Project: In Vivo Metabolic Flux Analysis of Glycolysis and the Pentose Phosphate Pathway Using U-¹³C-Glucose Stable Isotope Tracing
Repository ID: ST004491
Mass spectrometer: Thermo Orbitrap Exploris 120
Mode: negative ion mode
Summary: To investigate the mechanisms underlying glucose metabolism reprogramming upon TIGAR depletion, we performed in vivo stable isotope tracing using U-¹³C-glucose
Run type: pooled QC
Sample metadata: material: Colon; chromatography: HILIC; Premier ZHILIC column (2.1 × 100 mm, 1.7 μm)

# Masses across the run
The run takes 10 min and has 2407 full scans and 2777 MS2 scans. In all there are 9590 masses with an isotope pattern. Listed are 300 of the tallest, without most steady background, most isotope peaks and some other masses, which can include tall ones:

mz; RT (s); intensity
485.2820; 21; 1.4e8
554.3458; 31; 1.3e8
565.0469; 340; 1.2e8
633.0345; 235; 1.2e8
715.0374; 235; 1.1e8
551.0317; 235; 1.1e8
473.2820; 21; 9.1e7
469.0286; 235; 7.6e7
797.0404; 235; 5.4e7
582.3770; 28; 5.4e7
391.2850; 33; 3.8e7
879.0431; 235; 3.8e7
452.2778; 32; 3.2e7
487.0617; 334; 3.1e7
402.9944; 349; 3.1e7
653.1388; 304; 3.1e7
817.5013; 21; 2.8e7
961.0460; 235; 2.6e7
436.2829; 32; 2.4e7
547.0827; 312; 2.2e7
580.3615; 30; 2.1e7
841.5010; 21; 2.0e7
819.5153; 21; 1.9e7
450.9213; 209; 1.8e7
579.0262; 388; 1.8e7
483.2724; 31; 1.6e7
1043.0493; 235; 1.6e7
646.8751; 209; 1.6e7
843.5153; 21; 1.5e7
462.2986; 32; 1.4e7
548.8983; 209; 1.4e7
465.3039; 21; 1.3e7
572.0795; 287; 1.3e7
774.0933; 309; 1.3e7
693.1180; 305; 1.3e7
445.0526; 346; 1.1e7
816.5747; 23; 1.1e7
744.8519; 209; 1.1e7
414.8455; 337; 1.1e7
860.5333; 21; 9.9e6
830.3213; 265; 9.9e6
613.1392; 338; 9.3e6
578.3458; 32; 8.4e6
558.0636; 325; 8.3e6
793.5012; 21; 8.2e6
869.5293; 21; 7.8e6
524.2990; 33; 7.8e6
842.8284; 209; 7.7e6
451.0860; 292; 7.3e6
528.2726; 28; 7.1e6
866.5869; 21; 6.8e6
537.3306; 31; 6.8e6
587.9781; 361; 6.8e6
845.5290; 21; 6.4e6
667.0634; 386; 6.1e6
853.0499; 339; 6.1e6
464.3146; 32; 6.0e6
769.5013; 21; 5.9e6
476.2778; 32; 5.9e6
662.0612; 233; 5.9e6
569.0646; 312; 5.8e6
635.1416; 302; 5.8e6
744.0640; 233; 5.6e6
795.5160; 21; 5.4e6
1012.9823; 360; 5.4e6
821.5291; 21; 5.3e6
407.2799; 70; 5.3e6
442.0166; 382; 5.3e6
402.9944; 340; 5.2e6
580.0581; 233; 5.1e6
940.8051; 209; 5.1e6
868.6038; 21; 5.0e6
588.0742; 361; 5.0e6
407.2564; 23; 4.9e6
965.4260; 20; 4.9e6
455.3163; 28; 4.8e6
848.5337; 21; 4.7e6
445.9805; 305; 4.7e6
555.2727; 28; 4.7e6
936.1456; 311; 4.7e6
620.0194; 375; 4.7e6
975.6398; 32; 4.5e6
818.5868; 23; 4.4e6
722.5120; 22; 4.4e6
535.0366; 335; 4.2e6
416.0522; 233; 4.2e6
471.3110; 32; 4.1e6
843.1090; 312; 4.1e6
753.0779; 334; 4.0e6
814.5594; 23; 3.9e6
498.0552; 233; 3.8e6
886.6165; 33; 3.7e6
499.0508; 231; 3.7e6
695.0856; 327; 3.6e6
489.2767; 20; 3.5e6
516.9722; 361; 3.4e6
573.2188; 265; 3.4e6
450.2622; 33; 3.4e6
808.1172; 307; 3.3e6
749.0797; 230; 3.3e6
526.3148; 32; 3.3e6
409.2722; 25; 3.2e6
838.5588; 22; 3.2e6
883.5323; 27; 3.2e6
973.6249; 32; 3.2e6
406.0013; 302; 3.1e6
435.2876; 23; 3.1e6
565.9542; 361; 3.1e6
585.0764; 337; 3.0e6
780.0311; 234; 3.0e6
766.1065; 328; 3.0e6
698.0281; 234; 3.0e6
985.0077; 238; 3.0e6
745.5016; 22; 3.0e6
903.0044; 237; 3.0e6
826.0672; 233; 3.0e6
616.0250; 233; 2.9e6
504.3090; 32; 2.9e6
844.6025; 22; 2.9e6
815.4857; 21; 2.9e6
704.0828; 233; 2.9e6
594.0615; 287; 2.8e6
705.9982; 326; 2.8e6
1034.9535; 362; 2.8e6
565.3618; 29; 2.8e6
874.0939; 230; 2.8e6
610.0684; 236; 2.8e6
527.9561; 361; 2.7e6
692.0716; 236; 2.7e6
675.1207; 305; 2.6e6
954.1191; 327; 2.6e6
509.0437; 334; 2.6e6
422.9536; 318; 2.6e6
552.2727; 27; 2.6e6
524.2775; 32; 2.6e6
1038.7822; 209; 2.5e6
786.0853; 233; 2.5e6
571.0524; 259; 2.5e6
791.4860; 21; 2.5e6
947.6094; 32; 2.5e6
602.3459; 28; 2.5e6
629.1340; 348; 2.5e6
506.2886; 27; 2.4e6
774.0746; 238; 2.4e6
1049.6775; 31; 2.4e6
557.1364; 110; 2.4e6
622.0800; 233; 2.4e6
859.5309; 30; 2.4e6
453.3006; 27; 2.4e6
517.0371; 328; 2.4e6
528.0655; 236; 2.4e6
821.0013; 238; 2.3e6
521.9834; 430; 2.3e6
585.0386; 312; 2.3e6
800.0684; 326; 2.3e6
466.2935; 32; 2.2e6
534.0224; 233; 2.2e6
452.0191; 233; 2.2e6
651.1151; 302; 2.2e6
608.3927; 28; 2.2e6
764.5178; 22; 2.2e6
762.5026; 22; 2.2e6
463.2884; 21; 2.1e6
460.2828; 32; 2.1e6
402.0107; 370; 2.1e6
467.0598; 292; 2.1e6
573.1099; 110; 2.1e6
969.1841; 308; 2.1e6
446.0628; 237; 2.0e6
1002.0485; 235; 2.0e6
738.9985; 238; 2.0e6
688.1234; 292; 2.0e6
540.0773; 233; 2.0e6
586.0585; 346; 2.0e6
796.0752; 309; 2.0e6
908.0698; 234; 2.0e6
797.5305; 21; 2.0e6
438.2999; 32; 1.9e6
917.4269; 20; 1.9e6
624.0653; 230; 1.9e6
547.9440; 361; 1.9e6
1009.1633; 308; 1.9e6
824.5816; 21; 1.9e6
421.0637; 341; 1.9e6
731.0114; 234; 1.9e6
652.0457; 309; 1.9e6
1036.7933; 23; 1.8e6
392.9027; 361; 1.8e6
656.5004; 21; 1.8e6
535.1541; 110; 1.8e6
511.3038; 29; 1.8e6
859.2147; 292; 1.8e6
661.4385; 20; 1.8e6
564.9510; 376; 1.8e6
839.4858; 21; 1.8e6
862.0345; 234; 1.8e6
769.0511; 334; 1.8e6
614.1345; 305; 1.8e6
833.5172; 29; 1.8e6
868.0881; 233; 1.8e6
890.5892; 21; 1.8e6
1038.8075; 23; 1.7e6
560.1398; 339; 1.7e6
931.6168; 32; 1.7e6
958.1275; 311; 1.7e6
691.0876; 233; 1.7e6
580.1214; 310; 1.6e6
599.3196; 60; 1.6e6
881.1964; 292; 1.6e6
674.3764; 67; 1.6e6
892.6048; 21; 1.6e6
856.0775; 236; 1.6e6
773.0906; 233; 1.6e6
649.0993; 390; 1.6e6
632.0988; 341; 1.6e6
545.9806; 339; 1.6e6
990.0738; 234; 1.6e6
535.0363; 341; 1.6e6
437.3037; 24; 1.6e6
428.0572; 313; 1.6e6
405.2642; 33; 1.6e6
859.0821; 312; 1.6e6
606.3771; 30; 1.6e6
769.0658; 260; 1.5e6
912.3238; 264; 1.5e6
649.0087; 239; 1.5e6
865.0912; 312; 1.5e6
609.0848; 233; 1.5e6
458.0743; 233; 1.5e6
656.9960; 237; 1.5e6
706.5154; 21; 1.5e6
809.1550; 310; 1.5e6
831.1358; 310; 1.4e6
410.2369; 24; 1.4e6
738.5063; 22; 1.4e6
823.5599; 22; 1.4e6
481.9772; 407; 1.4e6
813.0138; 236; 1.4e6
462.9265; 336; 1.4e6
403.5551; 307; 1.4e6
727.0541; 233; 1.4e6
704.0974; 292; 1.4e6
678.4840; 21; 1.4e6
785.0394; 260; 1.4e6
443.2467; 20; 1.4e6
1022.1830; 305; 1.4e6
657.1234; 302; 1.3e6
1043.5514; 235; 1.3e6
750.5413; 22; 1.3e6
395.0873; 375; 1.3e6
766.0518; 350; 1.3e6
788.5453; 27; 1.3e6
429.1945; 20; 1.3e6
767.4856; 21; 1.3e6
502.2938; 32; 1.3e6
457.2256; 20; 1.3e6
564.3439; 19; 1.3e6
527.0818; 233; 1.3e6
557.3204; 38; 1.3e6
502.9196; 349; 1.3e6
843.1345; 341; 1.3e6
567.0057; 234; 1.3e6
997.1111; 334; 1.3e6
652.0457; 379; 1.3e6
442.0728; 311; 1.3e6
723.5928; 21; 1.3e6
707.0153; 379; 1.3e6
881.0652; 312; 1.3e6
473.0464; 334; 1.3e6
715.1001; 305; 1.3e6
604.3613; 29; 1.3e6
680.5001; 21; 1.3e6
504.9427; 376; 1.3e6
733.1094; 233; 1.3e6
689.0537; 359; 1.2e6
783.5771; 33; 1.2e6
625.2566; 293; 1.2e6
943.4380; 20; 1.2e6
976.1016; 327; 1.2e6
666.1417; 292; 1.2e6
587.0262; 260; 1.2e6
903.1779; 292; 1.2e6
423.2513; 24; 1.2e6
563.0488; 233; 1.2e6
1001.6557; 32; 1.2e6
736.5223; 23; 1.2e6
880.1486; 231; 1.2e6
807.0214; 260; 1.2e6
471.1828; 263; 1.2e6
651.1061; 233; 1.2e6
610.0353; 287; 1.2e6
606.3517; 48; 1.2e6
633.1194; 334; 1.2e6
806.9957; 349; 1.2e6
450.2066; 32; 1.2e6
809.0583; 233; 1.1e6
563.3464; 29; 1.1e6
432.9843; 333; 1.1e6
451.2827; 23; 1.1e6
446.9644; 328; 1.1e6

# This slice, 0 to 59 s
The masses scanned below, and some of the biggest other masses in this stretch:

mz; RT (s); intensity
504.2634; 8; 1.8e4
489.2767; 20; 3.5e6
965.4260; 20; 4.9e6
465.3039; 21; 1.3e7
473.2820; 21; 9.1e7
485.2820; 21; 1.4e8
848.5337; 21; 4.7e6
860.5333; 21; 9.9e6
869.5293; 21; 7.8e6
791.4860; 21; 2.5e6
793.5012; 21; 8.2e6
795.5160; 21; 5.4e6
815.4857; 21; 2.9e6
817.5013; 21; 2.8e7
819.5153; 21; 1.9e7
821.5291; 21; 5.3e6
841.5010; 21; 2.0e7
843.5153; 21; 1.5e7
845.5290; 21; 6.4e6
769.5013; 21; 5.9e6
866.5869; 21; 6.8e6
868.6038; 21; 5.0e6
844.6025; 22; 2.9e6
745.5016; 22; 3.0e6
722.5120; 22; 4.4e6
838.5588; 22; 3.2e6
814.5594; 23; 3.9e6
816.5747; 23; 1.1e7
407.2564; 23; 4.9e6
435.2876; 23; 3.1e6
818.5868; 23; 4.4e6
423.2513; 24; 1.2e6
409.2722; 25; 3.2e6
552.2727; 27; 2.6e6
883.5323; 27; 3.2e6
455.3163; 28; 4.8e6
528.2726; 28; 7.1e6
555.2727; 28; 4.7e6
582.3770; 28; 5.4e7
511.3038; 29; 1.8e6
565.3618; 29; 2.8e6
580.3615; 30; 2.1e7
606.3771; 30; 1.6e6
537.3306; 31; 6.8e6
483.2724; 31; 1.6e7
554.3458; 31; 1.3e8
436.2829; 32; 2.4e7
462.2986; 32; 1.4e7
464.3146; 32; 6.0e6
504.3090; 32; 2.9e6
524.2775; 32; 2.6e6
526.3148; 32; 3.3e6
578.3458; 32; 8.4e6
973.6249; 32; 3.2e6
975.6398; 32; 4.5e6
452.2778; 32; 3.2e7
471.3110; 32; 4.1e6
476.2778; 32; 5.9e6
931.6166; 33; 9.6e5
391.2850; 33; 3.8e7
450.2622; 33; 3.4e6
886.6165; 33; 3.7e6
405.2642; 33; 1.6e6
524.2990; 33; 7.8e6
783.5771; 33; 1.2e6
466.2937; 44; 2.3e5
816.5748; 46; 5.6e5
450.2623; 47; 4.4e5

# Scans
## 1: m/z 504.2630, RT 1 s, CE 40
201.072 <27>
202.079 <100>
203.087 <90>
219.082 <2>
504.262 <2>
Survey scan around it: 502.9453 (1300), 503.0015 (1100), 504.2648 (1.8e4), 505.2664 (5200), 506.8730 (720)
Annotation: Ranked ion formulas (unconfirmed): C24H42NO8S- 0.70. If right, neutral C24H43NO8S, [M-H]-.

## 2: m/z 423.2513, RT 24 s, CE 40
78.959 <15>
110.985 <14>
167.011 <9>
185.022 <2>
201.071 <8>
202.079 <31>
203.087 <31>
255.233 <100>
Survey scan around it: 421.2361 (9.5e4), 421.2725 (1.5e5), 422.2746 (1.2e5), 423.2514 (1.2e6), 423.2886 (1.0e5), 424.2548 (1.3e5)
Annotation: Likely formula C20H41O7P ([M-H]-, ion C20H40O7P-).
Annotated peaks: 78.959 = O3P-; 110.985 = CH4O4P-; 167.011 = C4H8O5P-; 255.233 = C16H31O2- loss of C4H9O5P
Ranked candidates for C20H41O7P [M-H]-: CCCCCCCCCCCCCCCC(=O)OCC(O)COP(=O)(O)OC: 0.43; CCCCCCCCCCCCCCCC(=O)OC(CO)COP(=O)(O)OC (in silico): 0.05; (2-methoxy-3-phosphonooxypropyl) hexadecanoate, CCCCCCCCCCCCCCCC(=O)OCC(COP(=O)(O)O)OC: 0.04; something else: 0.48

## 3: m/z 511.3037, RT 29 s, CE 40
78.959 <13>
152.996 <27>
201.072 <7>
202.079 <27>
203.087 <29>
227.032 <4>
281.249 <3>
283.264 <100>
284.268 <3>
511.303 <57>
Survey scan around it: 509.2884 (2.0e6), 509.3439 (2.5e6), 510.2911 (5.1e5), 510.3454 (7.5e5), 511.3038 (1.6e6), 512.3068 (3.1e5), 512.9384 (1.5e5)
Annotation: lysophosphatidylglycerol; LPG 18:0; C24H49O9P; [M-H]-.
Annotated peaks: 78.959 = O3P-; 152.996 = C3H6O5P-; 283.264 = C18H35O2-; 511.303 = precursor

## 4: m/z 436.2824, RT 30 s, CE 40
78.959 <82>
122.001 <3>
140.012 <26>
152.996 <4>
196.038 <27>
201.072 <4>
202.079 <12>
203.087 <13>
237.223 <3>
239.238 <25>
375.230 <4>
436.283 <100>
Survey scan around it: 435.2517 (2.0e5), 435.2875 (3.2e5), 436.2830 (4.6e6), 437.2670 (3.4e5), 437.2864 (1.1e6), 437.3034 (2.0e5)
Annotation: Composition C21H43NO6P-; not identified further.
Annotated peaks: 78.959 = O3P-; 140.012 = C2H7NO4P-; 152.996 = C3H6O5P-; 196.038 = C5H11NO5P-; 239.238 = C16H31O- loss of C5H12NO5P; 375.230 = C19H36O5P- loss of C2H7NO; 436.283 = precursor

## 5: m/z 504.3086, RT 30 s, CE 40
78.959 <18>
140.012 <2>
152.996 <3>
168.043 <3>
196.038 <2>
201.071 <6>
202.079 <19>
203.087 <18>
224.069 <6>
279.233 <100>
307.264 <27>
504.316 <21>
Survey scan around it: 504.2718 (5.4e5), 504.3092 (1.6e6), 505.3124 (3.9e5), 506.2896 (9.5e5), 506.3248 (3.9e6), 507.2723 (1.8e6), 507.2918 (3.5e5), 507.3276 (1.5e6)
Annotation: [M-H]- of LPE 20:2, C25H48NO7P (rule-based lipid annotation).
Annotated peaks: 78.959 = O3P-; 224.069 = C7H15NO5P-; 279.233 = C18H31O2-; 307.264 = C20H35O2- loss of C5H12NO5P; 504.316 = precursor

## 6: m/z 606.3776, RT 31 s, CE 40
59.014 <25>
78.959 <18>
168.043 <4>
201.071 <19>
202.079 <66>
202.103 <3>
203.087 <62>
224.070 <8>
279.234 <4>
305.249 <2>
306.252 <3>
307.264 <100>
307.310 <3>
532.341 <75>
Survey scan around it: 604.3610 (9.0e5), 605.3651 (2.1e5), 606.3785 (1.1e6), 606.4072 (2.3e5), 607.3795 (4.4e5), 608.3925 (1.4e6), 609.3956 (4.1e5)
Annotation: Likely the lipid LPC 20:2 (C28H54NO7P, [M+CH3COO]-).
Annotated peaks: 59.014 = C2H3O2-; 78.959 = O3P-; 224.070 = C7H15NO5P-; 279.234 = C18H31O2-; 307.264 = C20H35O2-; 532.341 = C27H51NO7P- loss of C3H6O2

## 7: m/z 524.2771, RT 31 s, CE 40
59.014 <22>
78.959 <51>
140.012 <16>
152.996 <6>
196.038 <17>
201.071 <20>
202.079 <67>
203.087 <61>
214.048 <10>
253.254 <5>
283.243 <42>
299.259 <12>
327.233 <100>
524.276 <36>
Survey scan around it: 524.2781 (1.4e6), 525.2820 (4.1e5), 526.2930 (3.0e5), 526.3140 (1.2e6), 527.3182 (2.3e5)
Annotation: LPE 22:6, C27H44NO7P, [M-H]-; lysophosphatidylethanolamine by its class-specific fragments.
Annotated peaks: 59.014 = C2H3O2-; 78.959 = O3P-; 140.012 = C2H7NO4P-; 152.996 = C3H6O5P-; 196.038 = C5H11NO5P-; 214.048 = C5H13NO6P-; 253.254 = C17H33O-; 283.243 = C21H31-; 299.259 = C18H35O3-; 327.233 = C22H31O2- loss of C5H12NO5P; 524.276 = precursor

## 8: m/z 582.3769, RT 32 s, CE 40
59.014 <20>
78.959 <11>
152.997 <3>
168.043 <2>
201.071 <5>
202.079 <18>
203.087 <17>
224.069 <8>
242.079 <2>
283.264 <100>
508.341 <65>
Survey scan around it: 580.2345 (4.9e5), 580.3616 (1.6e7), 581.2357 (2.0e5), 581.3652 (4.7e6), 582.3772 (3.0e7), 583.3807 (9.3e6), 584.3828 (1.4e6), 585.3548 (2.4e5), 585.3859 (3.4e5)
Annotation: Level 3: C26H54NO7P | [M+CH3COO]- | LPC 18:0 or isomer.
Annotated peaks: 78.959 = O3P-; 152.997 = C3H6O5P-; 168.043 = C4H11NO4P-; 224.069 = C7H15NO5P-; 242.079 = C7H17NO6P-; 283.264 = C18H35O2-; 508.341 = C25H51NO7P- loss of C3H6O2

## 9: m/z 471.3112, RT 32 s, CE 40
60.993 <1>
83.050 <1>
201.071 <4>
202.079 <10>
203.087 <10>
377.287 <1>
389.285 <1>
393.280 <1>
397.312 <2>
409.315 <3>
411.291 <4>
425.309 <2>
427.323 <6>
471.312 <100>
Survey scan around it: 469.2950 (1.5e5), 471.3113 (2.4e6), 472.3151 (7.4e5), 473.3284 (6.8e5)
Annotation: Composition C29H43O5-; not identified further.
Annotated peaks: 60.993 = CHO3-; 83.050 = C5H7O-; 389.285 = C28H37O-; 393.280 = C27H37O2- loss of C2H6O3; 411.291 = C27H39O3- loss of C2H4O2; 427.323 = C28H43O3- loss of CO2; 471.312 = precursor

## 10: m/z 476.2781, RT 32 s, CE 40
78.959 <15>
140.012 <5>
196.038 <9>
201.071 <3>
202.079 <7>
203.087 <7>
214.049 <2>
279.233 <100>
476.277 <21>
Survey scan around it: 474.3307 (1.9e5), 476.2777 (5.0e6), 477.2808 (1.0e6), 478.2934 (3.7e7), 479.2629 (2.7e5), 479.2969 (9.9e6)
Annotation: Fragments are those of a lysophosphatidylethanolamine. Mass fits LPE 18:2, C23H44NO7P, as [M-H]-.
Annotated peaks: 78.959 = O3P-; 140.012 = C2H7NO4P-; 196.038 = C5H11NO5P-; 279.233 = C18H31O2- loss of C5H12NO5P; 476.277 = precursor

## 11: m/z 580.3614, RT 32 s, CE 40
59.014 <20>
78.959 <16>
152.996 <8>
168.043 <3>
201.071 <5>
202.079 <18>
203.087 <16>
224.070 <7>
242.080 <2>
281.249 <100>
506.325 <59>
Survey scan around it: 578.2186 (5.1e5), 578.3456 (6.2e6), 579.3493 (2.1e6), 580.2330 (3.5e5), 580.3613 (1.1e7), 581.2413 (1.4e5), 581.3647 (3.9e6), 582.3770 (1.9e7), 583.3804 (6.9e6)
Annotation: Composition C28H55NO9P-; not identified further.
Annotated peaks: 59.014 = C2H3O2-; 78.959 = O3P-; 152.996 = C3H6O5P-; 224.070 = C7H15NO5P-; 281.249 = C18H33O2-; 506.325 = C25H49NO7P- loss of C3H6O2

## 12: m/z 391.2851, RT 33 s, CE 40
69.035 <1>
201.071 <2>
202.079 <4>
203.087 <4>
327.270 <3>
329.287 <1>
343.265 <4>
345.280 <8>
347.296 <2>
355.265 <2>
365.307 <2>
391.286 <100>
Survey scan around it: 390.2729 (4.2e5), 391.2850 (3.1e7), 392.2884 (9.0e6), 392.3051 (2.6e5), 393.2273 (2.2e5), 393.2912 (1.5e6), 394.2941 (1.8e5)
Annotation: [M-H]- of C24H40O4. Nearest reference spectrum Deoxycholic acid, CC(CCC(=O)O)C1CCC2C3CCC4CC(O)CCC4(C)C3CC(O)C12C; the fit is partial, so an isomer is as likely. The spectrum does not separate it from ChenoDeoxyCholic acid (CC(CCC(=O)O)C1CCC2C3C(O)CC4CC(O)CCC4(C)C3CCC12C).
Annotated peaks: 327.270 = C23H35O- loss of CH2O2 + H2O; 343.265 = C23H35O2- loss of CH4O2; 345.280 = C23H37O2- loss of CH2O2; 347.296 = C23H39O2- loss of CO2; 355.265 = C24H35O2- loss of 2 H2O; 391.286 = precursor

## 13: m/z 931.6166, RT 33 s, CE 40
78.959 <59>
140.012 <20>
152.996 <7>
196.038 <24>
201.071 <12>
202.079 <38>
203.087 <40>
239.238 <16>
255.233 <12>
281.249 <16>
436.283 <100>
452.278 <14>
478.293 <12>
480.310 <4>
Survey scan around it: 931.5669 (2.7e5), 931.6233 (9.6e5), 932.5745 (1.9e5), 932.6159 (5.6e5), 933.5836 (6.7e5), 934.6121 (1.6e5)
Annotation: [2M-H]- of C27H46O4S; a weak lead is cholesterol sulfate, CC(C)CCCC(C)C1CCC2C3CC=C4CC(OS(=O)(=O)O)CCC4(C)C3CCC12C or something close to it. This ion alone may not settle the call.
Annotated peaks: 140.012 = C6H4O4-•; 239.238 = C16H31O-; 255.233 = C16H31O2-; 281.249 = C18H33O2-

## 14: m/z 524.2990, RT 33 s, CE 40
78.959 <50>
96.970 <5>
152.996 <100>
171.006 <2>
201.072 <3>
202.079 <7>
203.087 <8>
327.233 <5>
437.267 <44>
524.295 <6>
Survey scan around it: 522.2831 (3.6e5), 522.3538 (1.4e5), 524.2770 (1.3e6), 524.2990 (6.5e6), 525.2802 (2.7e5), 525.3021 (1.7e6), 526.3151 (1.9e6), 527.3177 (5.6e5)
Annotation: LPS 18:0, C24H48NO9P, [M-H]- (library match).
Annotated peaks: 78.959 = O3P-; 152.996 = C3H6O5P-; 171.006 = C3H8O6P-; 437.267 = C21H42O7P- loss of C3H5NO2; 524.295 = precursor

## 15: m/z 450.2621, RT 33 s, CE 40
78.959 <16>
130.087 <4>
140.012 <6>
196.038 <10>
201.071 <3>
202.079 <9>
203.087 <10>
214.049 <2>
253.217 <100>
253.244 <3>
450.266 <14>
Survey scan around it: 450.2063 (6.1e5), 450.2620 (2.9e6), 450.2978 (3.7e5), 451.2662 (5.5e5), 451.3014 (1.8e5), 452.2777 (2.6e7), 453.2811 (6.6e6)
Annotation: Lipid: LPE 16:1 (C21H42NO7P, [M-H]-).
Annotated peaks: 78.959 = O3P-; 140.012 = C2H7NO4P-; 196.038 = C5H11NO5P-; 253.217 = C16H29O2- loss of C5H12NO5P; 450.266 = precursor

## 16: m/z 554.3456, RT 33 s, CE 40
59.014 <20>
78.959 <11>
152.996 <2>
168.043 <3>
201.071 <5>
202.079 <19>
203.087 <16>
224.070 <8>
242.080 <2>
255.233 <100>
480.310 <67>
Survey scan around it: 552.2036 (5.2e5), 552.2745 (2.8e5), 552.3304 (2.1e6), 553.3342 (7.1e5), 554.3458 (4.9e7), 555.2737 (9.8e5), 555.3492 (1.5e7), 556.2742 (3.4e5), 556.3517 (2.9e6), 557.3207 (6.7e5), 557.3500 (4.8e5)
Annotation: Composition C26H53NO9P-; not identified further.
Annotated peaks: 59.014 = C2H3O2-; 78.959 = O3P-; 224.070 = C7H15NO5P-; 255.233 = C16H31O2-; 480.310 = C23H47NO7P- loss of C3H6O2

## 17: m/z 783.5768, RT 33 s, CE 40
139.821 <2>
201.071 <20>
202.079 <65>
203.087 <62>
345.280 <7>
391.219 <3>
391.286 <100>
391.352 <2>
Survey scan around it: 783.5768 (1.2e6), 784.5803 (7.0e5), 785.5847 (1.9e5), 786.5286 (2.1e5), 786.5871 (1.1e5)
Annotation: Comes out with scan 12, and together they fit one molecule, C24H40O4, as [M-H]- there and [2M-H]- here. The ion is then C48H79O8-.
Annotated peaks: 345.280 = C23H37O2-; 391.286 = C24H39O4-

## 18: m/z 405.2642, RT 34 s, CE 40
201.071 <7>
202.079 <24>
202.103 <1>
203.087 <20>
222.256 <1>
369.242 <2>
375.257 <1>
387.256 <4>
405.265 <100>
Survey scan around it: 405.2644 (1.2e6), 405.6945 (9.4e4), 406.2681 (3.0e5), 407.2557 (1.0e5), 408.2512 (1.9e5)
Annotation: Ion C24H37O5-; neutral C24H38O5, RDBE 6; structure open.

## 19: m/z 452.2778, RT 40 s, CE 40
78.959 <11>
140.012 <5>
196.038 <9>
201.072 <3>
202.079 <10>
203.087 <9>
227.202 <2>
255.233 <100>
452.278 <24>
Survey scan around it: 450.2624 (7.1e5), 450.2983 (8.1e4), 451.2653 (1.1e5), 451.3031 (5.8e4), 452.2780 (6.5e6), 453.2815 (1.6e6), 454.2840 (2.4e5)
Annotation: lysophosphatidylethanolamine; LPE 16:0; C21H44NO7P; [M-H]-.
Annotated peaks: 78.959 = O3P-; 140.012 = C2H7NO4P-; 196.038 = C5H11NO5P-; 255.233 = C16H31O2- loss of C5H12NO5P; 452.278 = precursor

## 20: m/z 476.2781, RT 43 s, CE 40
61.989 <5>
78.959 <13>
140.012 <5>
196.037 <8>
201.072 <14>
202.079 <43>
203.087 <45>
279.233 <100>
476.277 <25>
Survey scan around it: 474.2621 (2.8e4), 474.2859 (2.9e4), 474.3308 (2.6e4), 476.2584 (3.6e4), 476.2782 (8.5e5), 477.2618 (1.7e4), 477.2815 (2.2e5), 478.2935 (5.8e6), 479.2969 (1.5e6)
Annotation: Lipid: LPE 18:2 (C23H44NO7P, [M-H]-).
Annotated peaks: 78.959 = O3P-; 140.012 = C2H7NO4P-; 196.037 = C5H11NO5P-; 279.233 = C18H31O2- loss of C5H12NO5P; 476.277 = precursor

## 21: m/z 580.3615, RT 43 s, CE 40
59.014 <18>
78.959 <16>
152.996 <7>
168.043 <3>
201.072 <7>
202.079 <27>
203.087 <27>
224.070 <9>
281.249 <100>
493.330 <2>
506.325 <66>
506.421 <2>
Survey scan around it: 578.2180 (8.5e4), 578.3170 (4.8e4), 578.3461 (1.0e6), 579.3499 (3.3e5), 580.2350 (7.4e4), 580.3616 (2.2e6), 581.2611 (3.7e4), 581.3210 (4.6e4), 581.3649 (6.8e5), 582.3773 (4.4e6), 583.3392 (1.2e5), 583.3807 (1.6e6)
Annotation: Composition C28H55NO9P-; not identified further. Likely class: Glycerophospholipids.
Annotated peaks: 59.014 = C2H3O2-; 78.959 = O3P-; 152.996 = C3H6O5P-; 224.070 = C7H15NO5P-; 281.249 = C18H33O2-; 506.325 = C25H49NO7P- loss of C3H6O2

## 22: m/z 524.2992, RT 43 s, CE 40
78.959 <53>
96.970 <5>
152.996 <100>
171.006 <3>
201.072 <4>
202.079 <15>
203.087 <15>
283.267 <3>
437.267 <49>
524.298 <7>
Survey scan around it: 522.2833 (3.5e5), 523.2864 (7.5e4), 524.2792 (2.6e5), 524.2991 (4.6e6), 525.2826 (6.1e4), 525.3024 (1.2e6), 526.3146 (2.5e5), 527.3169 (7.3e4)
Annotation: LPS 18:0, C24H48NO9P, [M-H]- (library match).
Annotated peaks: 78.959 = O3P-; 152.996 = C3H6O5P-; 171.006 = C3H8O6P-; 437.267 = C21H42O7P- loss of C3H5NO2; 524.298 = precursor

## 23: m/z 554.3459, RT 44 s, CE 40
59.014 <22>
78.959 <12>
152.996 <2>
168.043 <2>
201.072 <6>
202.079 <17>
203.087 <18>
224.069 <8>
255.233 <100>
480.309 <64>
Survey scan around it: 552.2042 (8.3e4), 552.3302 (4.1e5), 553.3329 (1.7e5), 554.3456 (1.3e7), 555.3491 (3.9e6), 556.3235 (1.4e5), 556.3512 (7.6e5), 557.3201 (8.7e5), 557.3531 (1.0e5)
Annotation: Composition C26H53NO9P-; not identified further. Likely class: Glycerophospholipids.
Annotated peaks: 59.014 = C2H3O2-; 78.959 = O3P-; 224.069 = C7H15NO5P-; 255.233 = C16H31O2-; 480.309 = C23H47NO7P- loss of C3H6O2

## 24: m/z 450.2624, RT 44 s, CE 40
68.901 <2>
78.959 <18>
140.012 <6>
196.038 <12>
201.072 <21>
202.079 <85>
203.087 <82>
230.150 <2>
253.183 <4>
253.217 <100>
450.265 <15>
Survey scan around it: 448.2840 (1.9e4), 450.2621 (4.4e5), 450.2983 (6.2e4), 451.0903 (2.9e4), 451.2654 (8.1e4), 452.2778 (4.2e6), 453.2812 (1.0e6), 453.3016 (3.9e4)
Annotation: Level 3: LPE 16:1 | C21H42NO7P | [M-H]-.
Annotated peaks: 78.959 = O3P-; 140.012 = C2H7NO4P-; 196.038 = C5H11NO5P-; 253.217 = C16H29O2- loss of C5H12NO5P; 450.265 = precursor

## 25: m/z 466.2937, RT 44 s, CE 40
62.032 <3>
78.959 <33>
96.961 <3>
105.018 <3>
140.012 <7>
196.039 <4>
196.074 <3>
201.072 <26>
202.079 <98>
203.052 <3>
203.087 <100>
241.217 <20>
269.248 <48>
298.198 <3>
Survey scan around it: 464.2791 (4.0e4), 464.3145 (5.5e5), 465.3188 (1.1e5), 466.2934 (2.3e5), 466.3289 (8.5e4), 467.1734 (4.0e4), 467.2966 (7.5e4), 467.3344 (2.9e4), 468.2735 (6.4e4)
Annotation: Fragments are those of a lysophosphatidylethanolamine. Mass fits LPE 17:0, C22H46NO7P, as [M-H]-. Branching and the place of the chain on the backbone are not determined.
Annotated peaks: 78.959 = O3P-; 140.012 = C2H7NO4P-; 196.039 = C5H11NO5P-; 241.217 = C15H29O2-; 269.248 = C17H33O2- loss of C5H12NO5P

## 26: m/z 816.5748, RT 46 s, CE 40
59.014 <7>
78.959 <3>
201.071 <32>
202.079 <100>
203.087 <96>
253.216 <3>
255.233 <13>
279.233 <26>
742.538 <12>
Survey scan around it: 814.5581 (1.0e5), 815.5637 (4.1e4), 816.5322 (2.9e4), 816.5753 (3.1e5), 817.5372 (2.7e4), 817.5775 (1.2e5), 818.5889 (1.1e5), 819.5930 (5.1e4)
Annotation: Level 3: PC 16:0_18:2 | C42H80NO8P | [M+CH3COO]-.
Annotated peaks: 59.014 = C2H3O2-; 255.233 = C16H31O2-; 279.233 = C18H31O2-; 742.538 = C41H77NO8P- loss of C3H6O2

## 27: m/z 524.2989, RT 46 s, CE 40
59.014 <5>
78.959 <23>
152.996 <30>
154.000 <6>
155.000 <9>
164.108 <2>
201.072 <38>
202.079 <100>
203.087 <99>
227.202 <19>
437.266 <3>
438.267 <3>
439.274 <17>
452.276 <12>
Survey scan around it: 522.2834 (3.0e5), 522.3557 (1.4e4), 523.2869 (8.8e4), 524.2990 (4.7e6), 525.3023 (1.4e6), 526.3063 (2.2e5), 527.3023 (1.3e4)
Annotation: Composition C24H47NO9P-; not identified further.
Annotated peaks: 59.014 = C2H3O2-; 78.959 = O3P-; 152.996 = C3H6O5P-; 227.202 = C14H27O2-

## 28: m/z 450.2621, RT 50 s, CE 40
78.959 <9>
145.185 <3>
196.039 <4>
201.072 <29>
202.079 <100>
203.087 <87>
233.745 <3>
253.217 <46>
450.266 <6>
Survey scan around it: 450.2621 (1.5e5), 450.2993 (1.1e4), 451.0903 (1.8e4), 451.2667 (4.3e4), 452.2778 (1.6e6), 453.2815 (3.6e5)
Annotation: Level 3: LPE 16:1 | C21H42NO7P | [M-H]-.
Annotated peaks: 78.959 = O3P-; 196.039 = C5H11NO5P-; 253.217 = C16H29O2- loss of C5H12NO5P; 450.266 = precursor

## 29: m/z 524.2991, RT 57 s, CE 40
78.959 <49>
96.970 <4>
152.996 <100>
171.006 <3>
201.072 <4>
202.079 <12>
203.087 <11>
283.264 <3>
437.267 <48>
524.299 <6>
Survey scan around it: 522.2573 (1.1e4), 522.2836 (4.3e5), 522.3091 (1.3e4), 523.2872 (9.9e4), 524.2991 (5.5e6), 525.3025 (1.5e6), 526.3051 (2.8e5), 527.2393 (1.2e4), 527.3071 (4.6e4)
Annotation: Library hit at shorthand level: LPS 18:0 | C24H48NO9P | [M-H]-.
Annotated peaks: 78.959 = O3P-; 152.996 = C3H6O5P-; 171.006 = C3H8O6P-; 283.264 = C18H35O2-; 437.267 = C21H42O7P- loss of C3H5NO2; 524.299 = precursor

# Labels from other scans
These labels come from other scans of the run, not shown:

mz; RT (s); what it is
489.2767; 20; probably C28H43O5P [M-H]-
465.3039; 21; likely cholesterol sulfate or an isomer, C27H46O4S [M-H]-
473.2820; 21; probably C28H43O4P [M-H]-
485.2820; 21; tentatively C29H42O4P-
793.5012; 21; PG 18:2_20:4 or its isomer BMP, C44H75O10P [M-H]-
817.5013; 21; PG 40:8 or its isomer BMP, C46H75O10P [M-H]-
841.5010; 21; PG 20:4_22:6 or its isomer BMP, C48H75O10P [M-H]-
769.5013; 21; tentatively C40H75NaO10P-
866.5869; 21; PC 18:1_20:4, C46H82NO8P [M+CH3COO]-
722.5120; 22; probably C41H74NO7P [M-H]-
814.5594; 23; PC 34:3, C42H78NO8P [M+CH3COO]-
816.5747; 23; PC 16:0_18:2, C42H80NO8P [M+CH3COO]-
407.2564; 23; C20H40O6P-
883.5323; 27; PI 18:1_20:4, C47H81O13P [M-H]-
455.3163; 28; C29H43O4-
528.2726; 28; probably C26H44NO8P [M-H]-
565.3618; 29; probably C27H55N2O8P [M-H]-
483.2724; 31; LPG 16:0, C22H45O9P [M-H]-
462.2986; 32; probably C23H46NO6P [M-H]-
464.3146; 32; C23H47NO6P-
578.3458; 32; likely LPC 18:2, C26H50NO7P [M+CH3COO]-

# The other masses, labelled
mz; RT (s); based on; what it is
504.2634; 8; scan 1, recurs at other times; unassigned (perhaps background, or a peak's tail)
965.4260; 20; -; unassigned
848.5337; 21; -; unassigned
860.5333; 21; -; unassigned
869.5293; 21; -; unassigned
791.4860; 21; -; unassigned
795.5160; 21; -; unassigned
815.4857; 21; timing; probably [M+Na-2H]- of the molecule that gives 793.5012 (PG 18:2_20:4 or its isomer BMP)
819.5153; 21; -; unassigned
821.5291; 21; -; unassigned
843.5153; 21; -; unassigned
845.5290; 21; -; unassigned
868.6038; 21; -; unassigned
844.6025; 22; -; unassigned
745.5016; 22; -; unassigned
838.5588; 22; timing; probably [M-H+CH3COONa]- of the molecule that gives 816.5747 (PC 16:0_18:2)
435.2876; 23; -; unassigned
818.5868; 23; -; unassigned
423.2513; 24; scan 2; probably C20H41O7P [M-H]-
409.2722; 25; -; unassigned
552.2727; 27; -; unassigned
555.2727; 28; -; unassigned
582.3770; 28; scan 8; tentatively LPC 18:0 or an isomer, C26H54NO7P [M+CH3COO]-
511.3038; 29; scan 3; LPG 18:0, C24H49O9P [M-H]-
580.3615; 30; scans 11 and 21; C28H55NO9P-
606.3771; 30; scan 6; likely LPC 20:2, C28H54NO7P [M+CH3COO]-
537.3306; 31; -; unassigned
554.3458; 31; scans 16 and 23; C26H53NO9P-
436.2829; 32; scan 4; C21H43NO6P-
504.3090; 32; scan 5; LPE 20:2, C25H48NO7P [M-H]-
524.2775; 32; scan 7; LPE 22:6, C27H44NO7P [M-H]-
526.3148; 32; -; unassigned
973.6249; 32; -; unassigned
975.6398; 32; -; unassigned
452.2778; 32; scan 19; LPE 16:0, C21H44NO7P [M-H]-
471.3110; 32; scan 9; C29H43O5-
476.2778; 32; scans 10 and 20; LPE 18:2, C23H44NO7P [M-H]-
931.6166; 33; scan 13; tentatively cholesterol sulfate or an isomer, C27H46O4S [2M-H]-
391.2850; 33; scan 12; tentatively Deoxycholic acid or an isomer, C24H40O4 [M-H]-
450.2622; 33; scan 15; LPE 16:1, C21H42NO7P [M-H]-
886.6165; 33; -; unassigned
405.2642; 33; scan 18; C24H37O5-
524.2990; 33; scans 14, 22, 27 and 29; putatively LPS 18:0, C24H48NO9P [M-H]-
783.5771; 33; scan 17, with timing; probably [2M-H]- of the molecule that gives 391.2850 (tentatively Deoxycholic acid or an isomer)
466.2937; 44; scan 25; LPE 17:0, C22H46NO7P [M-H]-
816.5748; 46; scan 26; PC 16:0_18:2, C42H80NO8P [M+CH3COO]-
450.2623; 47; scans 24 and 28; LPE 16:1, C21H42NO7P [M-H]-

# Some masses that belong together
- At 21 s, 2 masses probably come from one molecule, PG 18:2_20:4 or its isomer BMP (C44H75O10P): 793.5012 [M-H]- and 815.4857 [M+Na-2H]-.
- At 23 s, 2 masses probably come from one molecule, PC 16:0_18:2 (C42H80NO8P): 816.5747 [M+CH3COO]- and 838.5588 [M-H+CH3COONa]-.
- At 33 s, 2 masses probably come from one molecule, tentatively Deoxycholic acid or an isomer (C24H40O4): 391.2850 [M-H]- and 783.5771 [2M-H]-.